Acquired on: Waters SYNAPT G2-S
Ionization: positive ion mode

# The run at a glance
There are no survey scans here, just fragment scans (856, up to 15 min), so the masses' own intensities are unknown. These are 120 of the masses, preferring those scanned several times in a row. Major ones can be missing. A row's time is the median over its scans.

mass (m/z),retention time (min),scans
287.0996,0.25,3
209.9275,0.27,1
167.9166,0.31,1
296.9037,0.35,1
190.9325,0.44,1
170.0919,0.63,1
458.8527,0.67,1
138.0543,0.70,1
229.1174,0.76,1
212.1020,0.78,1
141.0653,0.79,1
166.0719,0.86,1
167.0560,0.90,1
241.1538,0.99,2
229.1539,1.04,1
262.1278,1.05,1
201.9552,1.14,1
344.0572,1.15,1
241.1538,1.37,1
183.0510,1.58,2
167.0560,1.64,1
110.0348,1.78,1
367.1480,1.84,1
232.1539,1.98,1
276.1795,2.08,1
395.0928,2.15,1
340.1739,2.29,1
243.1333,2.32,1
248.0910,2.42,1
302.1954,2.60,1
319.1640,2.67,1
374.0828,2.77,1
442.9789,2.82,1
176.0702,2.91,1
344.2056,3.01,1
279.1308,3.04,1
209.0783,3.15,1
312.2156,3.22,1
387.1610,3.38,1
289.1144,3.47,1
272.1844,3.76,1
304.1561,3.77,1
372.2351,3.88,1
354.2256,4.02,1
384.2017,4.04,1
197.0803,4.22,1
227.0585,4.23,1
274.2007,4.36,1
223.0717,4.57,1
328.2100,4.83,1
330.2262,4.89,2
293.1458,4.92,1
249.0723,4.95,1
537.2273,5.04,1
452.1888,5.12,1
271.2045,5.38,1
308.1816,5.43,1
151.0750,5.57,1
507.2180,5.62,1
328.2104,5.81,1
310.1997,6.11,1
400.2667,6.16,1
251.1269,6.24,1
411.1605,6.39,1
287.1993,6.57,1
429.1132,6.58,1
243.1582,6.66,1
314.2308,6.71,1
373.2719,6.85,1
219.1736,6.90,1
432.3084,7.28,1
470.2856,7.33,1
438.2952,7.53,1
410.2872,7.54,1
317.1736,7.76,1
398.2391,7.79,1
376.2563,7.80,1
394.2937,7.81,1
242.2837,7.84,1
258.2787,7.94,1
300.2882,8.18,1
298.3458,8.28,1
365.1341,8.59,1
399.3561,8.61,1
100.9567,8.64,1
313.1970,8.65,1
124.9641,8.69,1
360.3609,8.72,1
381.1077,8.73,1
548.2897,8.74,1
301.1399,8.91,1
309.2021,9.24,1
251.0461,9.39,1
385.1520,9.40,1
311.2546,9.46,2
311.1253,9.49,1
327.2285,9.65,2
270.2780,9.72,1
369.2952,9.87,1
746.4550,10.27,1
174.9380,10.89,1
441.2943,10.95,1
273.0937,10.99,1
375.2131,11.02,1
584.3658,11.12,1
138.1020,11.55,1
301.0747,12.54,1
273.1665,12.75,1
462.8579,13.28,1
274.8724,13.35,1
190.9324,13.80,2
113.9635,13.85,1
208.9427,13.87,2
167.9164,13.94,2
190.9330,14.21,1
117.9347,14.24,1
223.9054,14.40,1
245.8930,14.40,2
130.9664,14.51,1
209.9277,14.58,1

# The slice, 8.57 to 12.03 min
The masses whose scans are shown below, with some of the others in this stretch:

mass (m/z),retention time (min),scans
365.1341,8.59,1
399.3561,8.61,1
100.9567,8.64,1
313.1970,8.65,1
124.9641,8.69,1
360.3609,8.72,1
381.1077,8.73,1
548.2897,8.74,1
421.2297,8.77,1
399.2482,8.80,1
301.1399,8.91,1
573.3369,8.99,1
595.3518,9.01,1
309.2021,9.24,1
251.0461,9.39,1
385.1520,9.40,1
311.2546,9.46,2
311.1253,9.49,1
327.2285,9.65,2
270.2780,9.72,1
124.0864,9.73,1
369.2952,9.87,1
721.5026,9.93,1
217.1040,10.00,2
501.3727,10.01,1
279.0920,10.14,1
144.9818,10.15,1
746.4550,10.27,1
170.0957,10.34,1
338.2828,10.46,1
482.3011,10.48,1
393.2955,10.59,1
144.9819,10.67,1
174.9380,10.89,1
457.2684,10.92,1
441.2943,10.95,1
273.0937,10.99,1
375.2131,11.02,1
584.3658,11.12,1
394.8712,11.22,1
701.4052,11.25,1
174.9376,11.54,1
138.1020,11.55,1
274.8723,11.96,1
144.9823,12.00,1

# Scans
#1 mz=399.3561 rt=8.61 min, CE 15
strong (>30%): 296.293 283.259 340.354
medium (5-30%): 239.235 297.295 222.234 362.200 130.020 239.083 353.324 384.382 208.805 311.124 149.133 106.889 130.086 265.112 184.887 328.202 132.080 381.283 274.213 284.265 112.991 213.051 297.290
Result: Ion formula C23H47N2O3+; adduct and structure open. A better scan would help confirm this.

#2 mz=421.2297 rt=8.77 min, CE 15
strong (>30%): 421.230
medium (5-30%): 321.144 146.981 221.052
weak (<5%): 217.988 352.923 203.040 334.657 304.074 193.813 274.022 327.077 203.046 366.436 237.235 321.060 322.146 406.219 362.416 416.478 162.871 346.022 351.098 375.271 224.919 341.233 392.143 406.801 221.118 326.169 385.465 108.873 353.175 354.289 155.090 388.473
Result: Assigned ions: 321.144 C12H27NaO6P+, 221.118 C13H17O3+, 146.981 C2H5NaO4P+. Tentatively Tri(butoxyethyl)phosphate, CCCCOCCOP(=O)(OCCOCCCC)OCCOCCCC (C18H39O7P, [M+Na]+).
Structure candidates for C18H39O7P [M+Na]+, most likely first:
Tri(butoxyethyl)phosphate, CCCCOCCOP(=O)(OCCOCCCC)OCCOCCCC, p=67%
something else, p=33%

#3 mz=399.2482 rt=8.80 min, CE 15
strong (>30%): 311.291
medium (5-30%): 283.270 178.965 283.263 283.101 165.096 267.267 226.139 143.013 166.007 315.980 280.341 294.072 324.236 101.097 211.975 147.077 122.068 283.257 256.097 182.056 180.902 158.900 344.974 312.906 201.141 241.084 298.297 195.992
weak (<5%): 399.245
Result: Appears at about the same time as scan 2, and the two masses fit one molecule, C18H39O7P, as [M+Na]+ there and [M+H]+ here. So this ion is probably C18H40O7P+.

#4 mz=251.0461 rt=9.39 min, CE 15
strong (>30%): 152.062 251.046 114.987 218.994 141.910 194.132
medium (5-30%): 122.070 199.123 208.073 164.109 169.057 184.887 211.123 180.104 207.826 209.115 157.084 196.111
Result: Ion formula probably C12H12O4P+. A better scan would help confirm this. Some main peaks are unassigned, so the spectrum may be mixed.

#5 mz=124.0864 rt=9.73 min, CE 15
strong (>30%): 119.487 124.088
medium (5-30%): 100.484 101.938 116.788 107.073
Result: Ion formula C6H10N3+; adduct and structure open. A better scan would help confirm this. Some main peaks are unassigned, so the spectrum may be mixed.

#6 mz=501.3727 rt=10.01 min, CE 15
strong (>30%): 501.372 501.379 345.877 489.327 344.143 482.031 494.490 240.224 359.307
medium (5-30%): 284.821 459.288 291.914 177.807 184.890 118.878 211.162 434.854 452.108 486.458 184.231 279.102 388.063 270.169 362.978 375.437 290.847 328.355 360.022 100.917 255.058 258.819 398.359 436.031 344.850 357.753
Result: Ion formula probably C26H54NaO7+. This ion alone may not settle the call. Some main peaks are unassigned, so the spectrum may be mixed.

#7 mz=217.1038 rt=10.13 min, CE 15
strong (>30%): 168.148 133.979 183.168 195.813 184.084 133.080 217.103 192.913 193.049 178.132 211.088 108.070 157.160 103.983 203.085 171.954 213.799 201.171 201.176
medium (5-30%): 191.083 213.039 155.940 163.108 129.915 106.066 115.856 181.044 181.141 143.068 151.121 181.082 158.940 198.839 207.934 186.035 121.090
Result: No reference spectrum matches. No formula scored well. Neutral losses: 2 H2O to 181.082.

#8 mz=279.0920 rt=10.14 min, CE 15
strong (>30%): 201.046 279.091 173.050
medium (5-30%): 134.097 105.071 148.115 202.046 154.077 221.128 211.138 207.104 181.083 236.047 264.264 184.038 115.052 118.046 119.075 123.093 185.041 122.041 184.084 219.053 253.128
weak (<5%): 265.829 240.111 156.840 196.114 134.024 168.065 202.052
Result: Tentatively Triphenylphosphine oxide, O=P(c1ccccc1)(c1ccccc1)c1ccccc1 (C18H15OP, [M+H]+).

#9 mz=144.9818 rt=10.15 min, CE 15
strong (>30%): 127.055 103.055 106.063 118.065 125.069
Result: Ion formula probably C2H7ClO3P+. Some main peaks are unassigned, so the spectrum may be mixed.

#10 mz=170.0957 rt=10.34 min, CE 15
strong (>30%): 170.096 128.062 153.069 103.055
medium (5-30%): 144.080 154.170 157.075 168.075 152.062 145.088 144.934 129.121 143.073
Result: Peaks explained: 153.069 C12H9+, 103.055 C8H7+. Ion formula C12H12N+; adduct and structure open.

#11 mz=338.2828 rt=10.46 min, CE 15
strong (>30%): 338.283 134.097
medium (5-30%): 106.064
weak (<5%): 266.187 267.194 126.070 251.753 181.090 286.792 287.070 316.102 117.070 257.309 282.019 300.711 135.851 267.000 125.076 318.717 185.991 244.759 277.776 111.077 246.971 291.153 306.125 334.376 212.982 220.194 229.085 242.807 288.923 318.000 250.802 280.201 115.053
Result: Ion formula probably C24H36N+. A better scan would help confirm this.
Structure candidates for C24H35N [M+H]+, most likely first:
4-butyl-N-[4-(2,4,4-trimethylpentan-2-yl)phenyl]aniline, CCCCc1ccc(Nc2ccc(C(C)(C)CC(C)(C)C)cc2)cc1, p=23%
something else, p=77%

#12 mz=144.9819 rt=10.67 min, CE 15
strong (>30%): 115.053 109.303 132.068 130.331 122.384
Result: Ion formula probably C5H2N2NaS+. A better scan would help confirm this. Some main peaks are unassigned, so the spectrum may be mixed.

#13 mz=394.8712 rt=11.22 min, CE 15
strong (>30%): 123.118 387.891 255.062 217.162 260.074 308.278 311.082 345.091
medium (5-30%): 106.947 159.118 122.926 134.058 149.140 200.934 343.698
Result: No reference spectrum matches. No formula scored well. Small ions: 149.140 C5H17N4O+, 123.118 C9H15+.

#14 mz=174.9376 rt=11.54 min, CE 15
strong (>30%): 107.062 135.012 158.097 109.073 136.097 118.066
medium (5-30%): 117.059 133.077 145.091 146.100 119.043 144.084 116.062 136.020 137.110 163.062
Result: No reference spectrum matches. No formula scored well. The spectrum may be mixed.

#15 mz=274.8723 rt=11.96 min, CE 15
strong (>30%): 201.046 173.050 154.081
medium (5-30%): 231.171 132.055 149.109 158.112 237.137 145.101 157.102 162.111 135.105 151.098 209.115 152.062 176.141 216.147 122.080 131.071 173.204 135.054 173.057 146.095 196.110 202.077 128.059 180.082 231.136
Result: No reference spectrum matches. No formula scored well. The spectrum may be mixed.

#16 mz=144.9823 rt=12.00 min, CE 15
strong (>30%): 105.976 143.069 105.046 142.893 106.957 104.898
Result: Ion formula probably C5H2N2NaS+. A better scan would help confirm this. Some main peaks are unassigned, so the spectrum may be mixed.

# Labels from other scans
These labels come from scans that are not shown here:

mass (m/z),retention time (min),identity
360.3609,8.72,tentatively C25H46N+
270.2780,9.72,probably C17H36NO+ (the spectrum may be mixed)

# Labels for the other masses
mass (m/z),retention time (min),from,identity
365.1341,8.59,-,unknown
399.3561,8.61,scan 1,probably C23H47N2O3+
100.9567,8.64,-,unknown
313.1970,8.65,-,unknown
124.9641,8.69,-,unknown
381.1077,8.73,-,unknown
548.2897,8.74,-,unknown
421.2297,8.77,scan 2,"tentatively Tri(butoxyethyl)phosphate, C18H39O7P [M+Na]+, usually a lab contaminant"
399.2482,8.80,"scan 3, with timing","probably [M+H]+ of the molecule that gives 421.2297 (tentatively Tri(butoxyethyl)phosphate), usually a lab contaminant"
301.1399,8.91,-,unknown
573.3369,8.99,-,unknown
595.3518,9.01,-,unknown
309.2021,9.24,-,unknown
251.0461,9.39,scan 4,tentatively C12H12O4P+ (the spectrum may be mixed)
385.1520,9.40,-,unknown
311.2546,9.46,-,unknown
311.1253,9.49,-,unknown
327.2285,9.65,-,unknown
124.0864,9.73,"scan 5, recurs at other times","probably C6H10N3+ (the spectrum may be mixed) (perhaps background, or a peak's tail)"
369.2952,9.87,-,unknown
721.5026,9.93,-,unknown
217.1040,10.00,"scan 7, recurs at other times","unknown (perhaps background, or a peak's tail)"
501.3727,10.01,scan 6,tentatively C26H54NaO7+ (the spectrum may be mixed)
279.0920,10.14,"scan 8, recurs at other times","tentatively Triphenylphosphine oxide, C18H15OP [M+H]+, usually a lab contaminant (perhaps background, or a peak's tail)"
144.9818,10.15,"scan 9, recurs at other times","tentatively C2H7ClO3P+ (the spectrum may be mixed) (perhaps background, or a peak's tail)"
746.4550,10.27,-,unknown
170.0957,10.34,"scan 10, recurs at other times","C12H12N+ (perhaps background, or a peak's tail)"
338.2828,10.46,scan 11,tentatively C24H36N+
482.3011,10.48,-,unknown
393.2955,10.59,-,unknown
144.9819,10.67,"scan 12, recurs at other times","tentatively C5H2N2NaS+ (the spectrum may be mixed) (perhaps background, or a peak's tail)"
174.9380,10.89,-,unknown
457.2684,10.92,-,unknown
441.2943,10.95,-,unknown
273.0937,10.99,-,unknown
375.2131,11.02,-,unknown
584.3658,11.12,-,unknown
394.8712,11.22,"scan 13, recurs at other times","unknown (perhaps background, or a peak's tail)"
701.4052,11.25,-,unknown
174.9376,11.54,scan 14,unknown
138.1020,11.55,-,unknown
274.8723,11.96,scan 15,unknown
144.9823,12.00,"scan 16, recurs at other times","tentatively C5H2N2NaS+ (the spectrum may be mixed) (perhaps background, or a peak's tail)"

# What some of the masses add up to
- At 8.77 min, 2 masses probably come from one molecule, tentatively Tri(butoxyethyl)phosphate (C18H39O7P), usually a lab contaminant: 421.2297 [M+Na]+ and 399.2482 [M+H]+.